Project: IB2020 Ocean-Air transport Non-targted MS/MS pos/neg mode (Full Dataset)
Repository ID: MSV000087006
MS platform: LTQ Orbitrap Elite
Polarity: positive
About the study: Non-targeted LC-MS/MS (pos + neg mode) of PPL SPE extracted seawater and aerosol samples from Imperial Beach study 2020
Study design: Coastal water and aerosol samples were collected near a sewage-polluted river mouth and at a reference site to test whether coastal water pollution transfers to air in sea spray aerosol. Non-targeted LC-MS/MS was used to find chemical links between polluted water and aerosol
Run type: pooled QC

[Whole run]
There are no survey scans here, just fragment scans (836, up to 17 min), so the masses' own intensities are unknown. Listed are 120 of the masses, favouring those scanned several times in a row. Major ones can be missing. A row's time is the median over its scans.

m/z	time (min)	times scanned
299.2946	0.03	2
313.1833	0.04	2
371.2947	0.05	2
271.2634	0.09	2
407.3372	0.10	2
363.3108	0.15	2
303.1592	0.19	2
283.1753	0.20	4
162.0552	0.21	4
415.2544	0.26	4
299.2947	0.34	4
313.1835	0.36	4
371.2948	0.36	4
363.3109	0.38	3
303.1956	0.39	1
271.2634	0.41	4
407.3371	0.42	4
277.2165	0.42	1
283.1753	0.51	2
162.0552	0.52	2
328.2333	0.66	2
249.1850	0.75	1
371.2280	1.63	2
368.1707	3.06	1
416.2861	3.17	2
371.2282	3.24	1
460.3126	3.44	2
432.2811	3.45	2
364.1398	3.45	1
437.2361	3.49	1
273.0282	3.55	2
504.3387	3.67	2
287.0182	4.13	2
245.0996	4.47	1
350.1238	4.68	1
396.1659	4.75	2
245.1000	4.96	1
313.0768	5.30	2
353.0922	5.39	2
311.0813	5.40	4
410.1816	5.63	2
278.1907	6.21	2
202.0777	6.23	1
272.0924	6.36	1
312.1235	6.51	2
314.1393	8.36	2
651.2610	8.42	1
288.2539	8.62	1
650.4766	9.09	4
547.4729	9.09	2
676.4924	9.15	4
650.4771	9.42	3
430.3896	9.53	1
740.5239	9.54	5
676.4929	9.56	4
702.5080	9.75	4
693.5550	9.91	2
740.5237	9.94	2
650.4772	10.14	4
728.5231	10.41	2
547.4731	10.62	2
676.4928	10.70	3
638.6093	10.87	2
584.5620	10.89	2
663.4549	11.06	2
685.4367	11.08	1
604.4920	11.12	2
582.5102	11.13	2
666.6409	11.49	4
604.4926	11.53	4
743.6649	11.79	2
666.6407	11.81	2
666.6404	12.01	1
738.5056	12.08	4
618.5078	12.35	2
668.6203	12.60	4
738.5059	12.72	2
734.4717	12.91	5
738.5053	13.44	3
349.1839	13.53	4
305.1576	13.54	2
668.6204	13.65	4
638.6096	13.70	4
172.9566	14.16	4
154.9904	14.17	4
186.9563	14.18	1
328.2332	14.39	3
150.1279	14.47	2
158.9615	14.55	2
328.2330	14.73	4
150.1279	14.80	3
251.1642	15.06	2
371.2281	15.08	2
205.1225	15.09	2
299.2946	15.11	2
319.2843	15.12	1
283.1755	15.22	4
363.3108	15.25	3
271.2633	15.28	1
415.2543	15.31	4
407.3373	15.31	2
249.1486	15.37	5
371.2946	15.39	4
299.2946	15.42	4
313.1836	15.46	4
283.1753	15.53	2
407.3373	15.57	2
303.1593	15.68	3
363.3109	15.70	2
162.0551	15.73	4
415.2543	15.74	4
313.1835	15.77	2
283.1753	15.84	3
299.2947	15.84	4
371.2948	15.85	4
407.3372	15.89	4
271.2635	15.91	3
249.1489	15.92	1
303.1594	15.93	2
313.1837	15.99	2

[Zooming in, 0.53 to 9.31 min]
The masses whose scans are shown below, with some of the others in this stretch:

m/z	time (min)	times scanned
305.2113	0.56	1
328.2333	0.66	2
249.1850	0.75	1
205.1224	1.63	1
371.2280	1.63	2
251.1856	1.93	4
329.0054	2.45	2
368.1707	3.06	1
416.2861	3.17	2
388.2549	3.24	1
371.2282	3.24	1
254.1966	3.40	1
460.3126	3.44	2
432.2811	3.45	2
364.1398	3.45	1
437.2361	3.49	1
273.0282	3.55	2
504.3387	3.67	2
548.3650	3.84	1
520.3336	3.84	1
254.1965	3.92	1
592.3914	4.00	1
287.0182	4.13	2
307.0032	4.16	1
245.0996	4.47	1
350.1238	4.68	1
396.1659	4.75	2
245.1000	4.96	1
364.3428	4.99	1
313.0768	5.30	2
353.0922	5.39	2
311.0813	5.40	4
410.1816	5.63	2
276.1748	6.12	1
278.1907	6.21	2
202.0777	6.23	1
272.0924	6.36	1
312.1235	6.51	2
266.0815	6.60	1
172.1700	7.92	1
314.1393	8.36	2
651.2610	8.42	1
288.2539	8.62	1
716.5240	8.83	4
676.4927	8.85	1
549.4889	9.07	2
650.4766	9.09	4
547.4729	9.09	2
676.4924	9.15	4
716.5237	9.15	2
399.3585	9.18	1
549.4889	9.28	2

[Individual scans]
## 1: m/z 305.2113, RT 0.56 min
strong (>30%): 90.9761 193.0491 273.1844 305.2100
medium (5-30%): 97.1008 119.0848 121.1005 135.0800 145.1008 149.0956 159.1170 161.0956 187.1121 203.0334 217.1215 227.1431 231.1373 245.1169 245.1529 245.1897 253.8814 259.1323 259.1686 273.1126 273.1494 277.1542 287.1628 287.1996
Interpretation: Composition C19H29O3+; not identified further.

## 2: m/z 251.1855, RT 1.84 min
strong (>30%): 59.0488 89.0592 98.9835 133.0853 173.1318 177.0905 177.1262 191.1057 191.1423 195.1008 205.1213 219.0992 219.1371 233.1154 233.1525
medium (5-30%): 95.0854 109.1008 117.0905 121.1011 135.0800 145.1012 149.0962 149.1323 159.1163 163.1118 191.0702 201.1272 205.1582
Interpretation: Tentatively Tetraethyleneglycol monobutyl ether, CCCCOCCOCCOCCOCCO or a related isomer (C12H26O5, [M+H]+).

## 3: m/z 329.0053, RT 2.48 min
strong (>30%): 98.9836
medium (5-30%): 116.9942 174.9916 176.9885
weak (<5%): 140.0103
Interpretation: Formula candidates: C6H11N4O8P2+, score 0.12. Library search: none.

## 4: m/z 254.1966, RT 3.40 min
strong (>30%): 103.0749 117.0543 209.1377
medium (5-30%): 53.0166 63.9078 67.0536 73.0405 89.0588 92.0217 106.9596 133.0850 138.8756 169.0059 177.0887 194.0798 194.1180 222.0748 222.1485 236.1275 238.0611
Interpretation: Tentative composition C11H28NO5+. Another ion of the same compound would help confirm this.
Annotated peaks:
- 209.1377 C9H21O5+ (loss of C2H7N)
- 133.0850 C6H13O3+
- 117.0543 C5H9O3+
- 103.0749 C5H11O2+
- 89.0588 C4H9O2+
- 67.0536 C5H7+

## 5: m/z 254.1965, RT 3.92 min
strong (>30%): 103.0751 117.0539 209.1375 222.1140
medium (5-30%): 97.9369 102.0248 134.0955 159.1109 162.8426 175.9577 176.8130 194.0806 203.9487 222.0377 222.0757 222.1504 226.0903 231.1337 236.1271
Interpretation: Neutral losses: C2H7N to 209.1375. No confident formula. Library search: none.

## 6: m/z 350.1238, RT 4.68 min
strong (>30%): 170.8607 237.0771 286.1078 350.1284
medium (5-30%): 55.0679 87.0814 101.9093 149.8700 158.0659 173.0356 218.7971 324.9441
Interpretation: Tentative composition C17H20NO7+. Another ion of the same compound would help confirm this.

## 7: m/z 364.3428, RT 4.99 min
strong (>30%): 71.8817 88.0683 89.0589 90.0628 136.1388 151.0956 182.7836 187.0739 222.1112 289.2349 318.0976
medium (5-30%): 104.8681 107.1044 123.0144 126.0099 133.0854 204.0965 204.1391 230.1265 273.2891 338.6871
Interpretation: Tentative composition C20H46NO4+. A better scan would help confirm this.

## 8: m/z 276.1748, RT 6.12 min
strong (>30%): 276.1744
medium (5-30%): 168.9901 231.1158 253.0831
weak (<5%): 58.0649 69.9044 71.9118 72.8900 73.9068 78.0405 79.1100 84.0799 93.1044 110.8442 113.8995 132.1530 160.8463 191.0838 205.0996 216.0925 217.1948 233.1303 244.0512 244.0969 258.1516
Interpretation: [M+H]+ of C20H21N; best candidate, uncertain: cyclobenzaprine, CN(C)CCC=C1c2ccccc2C=Cc2ccccc21.
Annotated peaks:
- 276.1744 C20H22N+ (precursor)
- 231.1158 C18H15+ (loss of C2H7N)
- 216.0925 C17H12+•
- 205.0996 C16H13+ (loss of C4H9N)
- 84.0799 C5H10N+
- 58.0649 C3H8N+
Structure candidates for C20H21N [M+H]+, most likely first:
- cyclobenzaprine, CN(C)CCC=C1c2ccccc2C=Cc2ccccc21, p=0.67
- something else, p=0.33

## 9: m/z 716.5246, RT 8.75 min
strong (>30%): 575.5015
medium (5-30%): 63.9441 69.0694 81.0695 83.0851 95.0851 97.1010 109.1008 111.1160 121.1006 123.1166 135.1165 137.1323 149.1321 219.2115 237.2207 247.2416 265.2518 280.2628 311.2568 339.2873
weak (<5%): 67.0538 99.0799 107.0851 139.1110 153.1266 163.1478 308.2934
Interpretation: Lipid: PE 34:2 (C39H74NO8P, [M+H]+). Sum composition; the individual chains are not resolved.
Annotated peaks:
- 575.5015 C37H67O4+
- 339.2873 C21H39O3+
- 311.2568 C19H35O3+
- 280.2628 C18H34NO+
- 265.2518 C18H33O+
- 247.2416 C18H31+
- 237.2207 C16H29O+
- 163.1478 C12H19+
- 149.1321 C11H17+
- 137.1323 C10H17+
- 135.1165 C10H15+
- 123.1166 C9H15+
- 121.1006 C9H13+
- 111.1160 C8H15+
- 109.1008 C8H13+
- 107.0851 C8H11+
- 97.1010 C7H13+
- 95.0851 C7H11+
- 83.0851 C6H11+
- 81.0695 C6H9+
- 69.0694 C5H9+
- 67.0538 C5H7+

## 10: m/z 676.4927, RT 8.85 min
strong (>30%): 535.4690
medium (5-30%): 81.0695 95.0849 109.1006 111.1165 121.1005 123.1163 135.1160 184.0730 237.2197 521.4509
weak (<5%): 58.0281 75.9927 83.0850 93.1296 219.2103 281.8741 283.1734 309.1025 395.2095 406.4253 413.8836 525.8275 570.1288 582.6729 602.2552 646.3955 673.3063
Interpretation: Composition C36H71NO8P+; not identified further.
Annotated peaks:
- 535.4690 C34H63O4+
- 237.2197 C16H29O+
- 219.2103 C16H27+
- 184.0730 C5H15NO4P+
- 135.1160 C10H15+
- 123.1163 C9H15+
- 121.1005 C9H13+
- 111.1165 C8H15+
- 109.1006 C8H13+
- 95.0849 C7H11+
- 81.0695 C6H9+

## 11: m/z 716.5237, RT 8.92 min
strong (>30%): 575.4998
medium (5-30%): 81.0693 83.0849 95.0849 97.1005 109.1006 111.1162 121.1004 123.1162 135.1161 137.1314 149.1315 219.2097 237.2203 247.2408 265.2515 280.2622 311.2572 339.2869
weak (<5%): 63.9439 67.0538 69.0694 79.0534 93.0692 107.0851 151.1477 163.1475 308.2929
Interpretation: Level 3: PE 34:2 | C39H74NO8P | [M+H]+.
Annotated peaks:
- 575.4998 C37H67O4+
- 311.2572 C19H35O3+
- 280.2622 C18H34NO+
- 265.2515 C18H33O+
- 247.2408 C18H31+
- 237.2203 C16H29O+
- 219.2097 C16H27+
- 149.1315 C11H17+
- 137.1314 C10H17+
- 135.1161 C10H15+
- 123.1162 C9H15+
- 121.1004 C9H13+
- 111.1162 C8H15+
- 109.1006 C8H13+
- 97.1005 C7H13+
- 95.0849 C7H11+
- 83.0849 C6H11+
- 81.0693 C6H9+
- 69.0694 C5H9+

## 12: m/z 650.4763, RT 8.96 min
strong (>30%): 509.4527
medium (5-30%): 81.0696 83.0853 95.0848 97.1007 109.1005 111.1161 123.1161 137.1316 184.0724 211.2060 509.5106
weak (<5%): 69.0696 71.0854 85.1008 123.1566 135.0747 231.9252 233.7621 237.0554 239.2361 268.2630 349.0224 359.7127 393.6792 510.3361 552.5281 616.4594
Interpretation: Composition C34H69NO8P+; not identified further.

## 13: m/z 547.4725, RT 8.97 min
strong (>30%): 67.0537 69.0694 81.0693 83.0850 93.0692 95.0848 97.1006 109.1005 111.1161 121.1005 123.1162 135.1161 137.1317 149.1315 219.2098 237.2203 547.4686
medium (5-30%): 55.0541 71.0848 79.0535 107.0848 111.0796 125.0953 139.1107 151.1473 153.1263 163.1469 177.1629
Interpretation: Composition C35H63O4+; not identified further.
Annotated peaks:
- 547.4686 C35H63O4+ (precursor)
- 237.2203 C16H29O+
- 219.2098 C16H27+
- 177.1629 C13H21+
- 163.1469 C12H19+
- 153.1263 C10H17O+
- 151.1473 C11H19+
- 149.1315 C11H17+
- 139.1107 C9H15O+
- 137.1317 C10H17+
- 135.1161 C10H15+
- 125.0953 C8H13O+
- 123.1162 C9H15+
- 121.1005 C9H13+
- 111.1161 C8H15+
- 111.0796 C7H11O+
- 109.1005 C8H13+
- 107.0848 C8H11+
- 97.1006 C7H13+
- 95.0848 C7H11+
- 93.0692 C7H9+
- 83.0850 C6H11+
- 81.0693 C6H9+
- 79.0535 C6H7+
- 71.0848 C5H11+
- 69.0694 C5H9+
- 67.0537 C5H7+
- 55.0541 C4H7+

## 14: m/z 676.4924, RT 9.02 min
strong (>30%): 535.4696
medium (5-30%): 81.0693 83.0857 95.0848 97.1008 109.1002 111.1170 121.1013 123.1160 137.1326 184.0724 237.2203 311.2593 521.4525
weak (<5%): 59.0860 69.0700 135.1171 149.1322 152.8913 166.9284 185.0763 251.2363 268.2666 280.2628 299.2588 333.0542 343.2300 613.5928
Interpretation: Composition C36H71NO8P+; not identified further. Class: Glycerophospholipids.
Annotated peaks:
- 535.4696 C34H63O4+
- 237.2203 C16H29O+
- 184.0724 C5H15NO4P+
- 137.1326 C10H17+
- 135.1171 C10H15+
- 123.1160 C9H15+
- 121.1013 C9H13+
- 111.1170 C8H15+
- 109.1002 C8H13+
- 97.1008 C7H13+
- 95.0848 C7H11+
- 83.0857 C6H11+
- 81.0693 C6H9+

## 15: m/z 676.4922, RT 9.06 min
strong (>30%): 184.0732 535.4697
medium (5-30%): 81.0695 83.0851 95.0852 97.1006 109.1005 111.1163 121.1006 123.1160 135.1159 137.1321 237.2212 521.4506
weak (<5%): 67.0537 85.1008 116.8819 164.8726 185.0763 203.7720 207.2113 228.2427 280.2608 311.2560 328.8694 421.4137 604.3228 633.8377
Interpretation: Composition C36H71NO8P+; not identified further. Class: Glycerophospholipids.
Annotated peaks:
- 535.4697 C34H63O4+
- 311.2560 C19H35O3+
- 237.2212 C16H29O+
- 184.0732 C5H15NO4P+
- 137.1321 C10H17+
- 135.1159 C10H15+
- 123.1160 C9H15+
- 121.1006 C9H13+
- 111.1163 C8H15+
- 109.1005 C8H13+
- 97.1006 C7H13+
- 95.0852 C7H11+
- 85.1008 C6H13+
- 83.0851 C6H11+
- 81.0695 C6H9+

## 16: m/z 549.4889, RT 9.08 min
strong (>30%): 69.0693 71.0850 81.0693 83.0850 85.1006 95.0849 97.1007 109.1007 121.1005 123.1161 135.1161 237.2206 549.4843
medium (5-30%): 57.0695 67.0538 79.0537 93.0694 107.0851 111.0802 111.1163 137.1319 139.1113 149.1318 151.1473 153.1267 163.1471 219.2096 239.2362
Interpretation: Likely formula C35H66O5 ([M+H-H2O]+, ion C35H65O4+). Class: Glycerolipids.
Annotated peaks:
- 549.4843 C35H65O4+ (precursor)
- 239.2362 C16H31O+
- 237.2206 C16H29O+
- 219.2096 C16H27+
- 163.1471 C12H19+
- 153.1267 C10H17O+
- 151.1473 C11H19+
- 149.1318 C11H17+
- 139.1113 C9H15O+
- 137.1319 C10H17+
- 135.1161 C10H15+
- 123.1161 C9H15+
- 121.1005 C9H13+
- 111.1163 C8H15+
- 111.0802 C7H11O+
- 109.1007 C8H13+
- 107.0851 C8H11+
- 97.1007 C7H13+
- 95.0849 C7H11+
- 93.0694 C7H9+
- 85.1006 C6H13+
- 83.0850 C6H11+
- 81.0693 C6H9+
- 79.0537 C6H7+
- 71.0850 C5H11+
- 69.0693 C5H9+
- 67.0538 C5H7+
- 57.0695 C4H9+

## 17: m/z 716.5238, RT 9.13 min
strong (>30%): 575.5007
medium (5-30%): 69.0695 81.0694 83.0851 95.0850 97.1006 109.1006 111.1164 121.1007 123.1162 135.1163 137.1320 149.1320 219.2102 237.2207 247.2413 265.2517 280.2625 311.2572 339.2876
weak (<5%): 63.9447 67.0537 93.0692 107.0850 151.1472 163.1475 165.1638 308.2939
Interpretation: PE 34:2, C39H74NO8P, [M+H]+; phosphatidylethanolamine by its class-specific fragments.
Annotated peaks:
- 575.5007 C37H67O4+
- 339.2876 C21H39O3+
- 311.2572 C19H35O3+
- 280.2625 C18H34NO+
- 265.2517 C18H33O+
- 247.2413 C18H31+
- 237.2207 C16H29O+
- 219.2102 C16H27+
- 163.1475 C12H19+
- 149.1320 C11H17+
- 137.1320 C10H17+
- 135.1163 C10H15+
- 123.1162 C9H15+
- 121.1007 C9H13+
- 111.1164 C8H15+
- 109.1006 C8H13+
- 97.1006 C7H13+
- 95.0850 C7H11+
- 83.0851 C6H11+
- 81.0694 C6H9+
- 69.0695 C5H9+
- 67.0537 C5H7+

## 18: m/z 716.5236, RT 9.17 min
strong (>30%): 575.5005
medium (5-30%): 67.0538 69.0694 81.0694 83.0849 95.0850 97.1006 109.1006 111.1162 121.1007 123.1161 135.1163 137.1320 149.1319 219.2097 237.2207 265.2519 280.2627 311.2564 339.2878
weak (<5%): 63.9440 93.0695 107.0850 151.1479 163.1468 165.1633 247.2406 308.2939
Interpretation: Lipid: PE 34:2 (C39H74NO8P, [M+H]+). Only the total of carbons and double bonds is known.
Annotated peaks:
- 575.5005 C37H67O4+
- 339.2878 C21H39O3+
- 311.2564 C19H35O3+
- 308.2939 C20H38NO+
- 280.2627 C18H34NO+
- 265.2519 C18H33O+
- 247.2406 C18H31+
- 237.2207 C16H29O+
- 219.2097 C16H27+
- 163.1468 C12H19+
- 149.1319 C11H17+
- 137.1320 C10H17+
- 135.1163 C10H15+
- 123.1161 C9H15+
- 121.1007 C9H13+
- 111.1162 C8H15+
- 109.1006 C8H13+
- 97.1006 C7H13+
- 95.0850 C7H11+
- 83.0849 C6H11+
- 81.0694 C6H9+
- 69.0694 C5H9+
- 67.0538 C5H7+

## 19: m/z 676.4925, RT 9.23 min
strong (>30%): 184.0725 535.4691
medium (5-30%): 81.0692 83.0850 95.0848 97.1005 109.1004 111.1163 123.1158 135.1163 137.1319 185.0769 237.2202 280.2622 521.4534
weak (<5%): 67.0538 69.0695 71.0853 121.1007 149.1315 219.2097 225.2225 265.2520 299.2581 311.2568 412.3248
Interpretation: Composition C36H71NO8P+; not identified further. Class: Glycerophospholipids.
Annotated peaks:
- 535.4691 C34H63O4+
- 521.4534 C33H61O4+
- 280.2622 C18H34NO+
- 237.2202 C16H29O+
- 184.0725 C5H15NO4P+
- 149.1315 C11H17+
- 137.1319 C10H17+
- 135.1163 C10H15+
- 123.1158 C9H15+
- 121.1007 C9H13+
- 111.1163 C8H15+
- 109.1004 C8H13+
- 97.1005 C7H13+
- 95.0848 C7H11+
- 83.0850 C6H11+
- 81.0692 C6H9+
- 71.0853 C5H11+

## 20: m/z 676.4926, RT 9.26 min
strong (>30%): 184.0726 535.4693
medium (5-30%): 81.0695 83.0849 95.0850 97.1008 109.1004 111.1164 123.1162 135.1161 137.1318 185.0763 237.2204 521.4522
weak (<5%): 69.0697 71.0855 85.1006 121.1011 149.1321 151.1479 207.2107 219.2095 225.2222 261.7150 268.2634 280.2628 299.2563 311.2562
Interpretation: Composition C36H71NO8P+; not identified further. Class: Glycerophospholipids.
Annotated peaks:
- 535.4693 C34H63O4+
- 299.2563 C18H35O3+
- 268.2634 C17H34NO+
- 237.2204 C16H29O+
- 219.2095 C16H27+
- 184.0726 C5H15NO4P+
- 149.1321 C11H17+
- 137.1318 C10H17+
- 135.1161 C10H15+
- 123.1162 C9H15+
- 121.1011 C9H13+
- 111.1164 C8H15+
- 109.1004 C8H13+
- 97.1008 C7H13+
- 95.0850 C7H11+
- 83.0849 C6H11+
- 81.0695 C6H9+

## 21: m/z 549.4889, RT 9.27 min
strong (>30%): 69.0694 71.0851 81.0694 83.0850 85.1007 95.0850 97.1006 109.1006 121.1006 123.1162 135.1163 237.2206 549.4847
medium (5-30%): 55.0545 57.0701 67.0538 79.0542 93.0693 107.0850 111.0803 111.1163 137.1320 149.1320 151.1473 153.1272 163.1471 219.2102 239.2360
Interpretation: Likely formula C35H66O5 ([M+H-H2O]+, ion C35H65O4+). Class: Glycerolipids.
Annotated peaks:
- 549.4847 C35H65O4+ (precursor)
- 239.2360 C16H31O+
- 237.2206 C16H29O+
- 219.2102 C16H27+
- 163.1471 C12H19+
- 153.1272 C10H17O+
- 151.1473 C11H19+
- 149.1320 C11H17+
- 137.1320 C10H17+
- 135.1163 C10H15+
- 123.1162 C9H15+
- 121.1006 C9H13+
- 111.1163 C8H15+
- 111.0803 C7H11O+
- 109.1006 C8H13+
- 107.0850 C8H11+
- 97.1006 C7H13+
- 95.0850 C7H11+
- 93.0693 C7H9+
- 85.1007 C6H13+
- 83.0850 C6H11+
- 81.0694 C6H9+
- 79.0542 C6H7+
- 71.0851 C5H11+
- 69.0694 C5H9+
- 67.0538 C5H7+
- 57.0701 C4H9+
- 55.0545 C4H7+

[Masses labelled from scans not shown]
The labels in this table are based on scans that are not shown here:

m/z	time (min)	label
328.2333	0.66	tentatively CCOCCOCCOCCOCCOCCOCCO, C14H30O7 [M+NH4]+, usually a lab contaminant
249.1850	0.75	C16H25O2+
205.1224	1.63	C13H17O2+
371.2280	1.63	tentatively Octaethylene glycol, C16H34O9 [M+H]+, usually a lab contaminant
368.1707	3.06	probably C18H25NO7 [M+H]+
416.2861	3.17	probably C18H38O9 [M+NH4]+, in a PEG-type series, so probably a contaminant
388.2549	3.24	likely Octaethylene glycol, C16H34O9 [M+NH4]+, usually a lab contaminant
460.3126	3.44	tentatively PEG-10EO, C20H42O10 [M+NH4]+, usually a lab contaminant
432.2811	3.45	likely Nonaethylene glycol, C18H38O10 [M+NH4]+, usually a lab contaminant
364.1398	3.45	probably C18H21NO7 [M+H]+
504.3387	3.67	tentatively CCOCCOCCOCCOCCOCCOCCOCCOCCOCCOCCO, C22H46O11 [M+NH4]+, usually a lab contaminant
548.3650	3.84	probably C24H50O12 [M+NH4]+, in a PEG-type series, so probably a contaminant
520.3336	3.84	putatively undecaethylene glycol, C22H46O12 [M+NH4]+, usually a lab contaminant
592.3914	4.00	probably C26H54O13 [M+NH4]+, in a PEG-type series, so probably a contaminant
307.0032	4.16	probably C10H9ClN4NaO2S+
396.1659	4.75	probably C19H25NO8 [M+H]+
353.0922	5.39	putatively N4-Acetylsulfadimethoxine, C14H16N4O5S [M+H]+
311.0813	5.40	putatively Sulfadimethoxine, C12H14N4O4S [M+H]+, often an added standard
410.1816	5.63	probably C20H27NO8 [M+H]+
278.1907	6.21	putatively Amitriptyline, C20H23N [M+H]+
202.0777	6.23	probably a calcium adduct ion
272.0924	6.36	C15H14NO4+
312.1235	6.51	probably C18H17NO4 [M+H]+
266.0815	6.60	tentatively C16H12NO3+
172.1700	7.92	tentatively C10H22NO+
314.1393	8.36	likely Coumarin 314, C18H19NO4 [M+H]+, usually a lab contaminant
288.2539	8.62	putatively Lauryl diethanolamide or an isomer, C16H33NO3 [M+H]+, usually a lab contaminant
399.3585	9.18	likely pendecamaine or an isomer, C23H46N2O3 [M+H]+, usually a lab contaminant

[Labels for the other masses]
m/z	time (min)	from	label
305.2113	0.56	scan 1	probably C19H29O3+
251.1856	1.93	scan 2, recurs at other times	tentatively Tetraethyleneglycol monobutyl ether or an isomer, C12H26O5 [M+H]+, usually a lab contaminant (perhaps background, or a peak's tail)
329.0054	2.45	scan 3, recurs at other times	unlabelled (perhaps background, or a peak's tail)
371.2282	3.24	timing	probably [M+H]+ of the molecule that gives 388.2549 (likely Octaethylene glycol), usually a lab contaminant
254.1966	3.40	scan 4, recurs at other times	tentatively C11H28NO5+ (perhaps background, or a peak's tail)
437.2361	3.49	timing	probably [M+Na]+ of the molecule that gives 432.2811 (likely Nonaethylene glycol), usually a lab contaminant
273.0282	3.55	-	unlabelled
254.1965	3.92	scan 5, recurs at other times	unlabelled (perhaps background, or a peak's tail)
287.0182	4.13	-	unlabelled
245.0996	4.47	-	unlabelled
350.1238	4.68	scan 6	tentatively C17H20NO7+
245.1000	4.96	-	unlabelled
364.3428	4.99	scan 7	tentatively C20H46NO4+
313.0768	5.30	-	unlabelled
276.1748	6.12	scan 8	tentatively cyclobenzaprine, C20H21N [M+H]+
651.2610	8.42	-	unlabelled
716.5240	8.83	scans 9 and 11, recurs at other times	PE 34:2, C39H74NO8P [M+H]+ (perhaps background, or a peak's tail)
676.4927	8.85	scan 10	C36H71NO8P+
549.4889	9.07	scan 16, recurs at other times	probably C35H66O5 [M+H-H2O]+ (perhaps background, or a peak's tail)
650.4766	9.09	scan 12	probably C34H69NO8P+
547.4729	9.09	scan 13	C35H63O4+
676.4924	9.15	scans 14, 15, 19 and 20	C36H71NO8P+
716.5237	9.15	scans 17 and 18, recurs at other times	PE 34:2, C39H74NO8P [M+H]+ (perhaps background, or a peak's tail)
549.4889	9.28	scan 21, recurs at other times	probably C35H66O5 [M+H-H2O]+ (perhaps background, or a peak's tail)

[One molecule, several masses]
- At 3.24 min, 2 masses probably come from one molecule, likely Octaethylene glycol (C16H34O9), usually a lab contaminant: 388.2549 [M+NH4]+ and 371.2282 [M+H]+.
- At 3.45 min, 2 masses probably come from one molecule, likely Nonaethylene glycol (C18H38O10), usually a lab contaminant: 432.2811 [M+NH4]+ and 437.2361 [M+Na]+.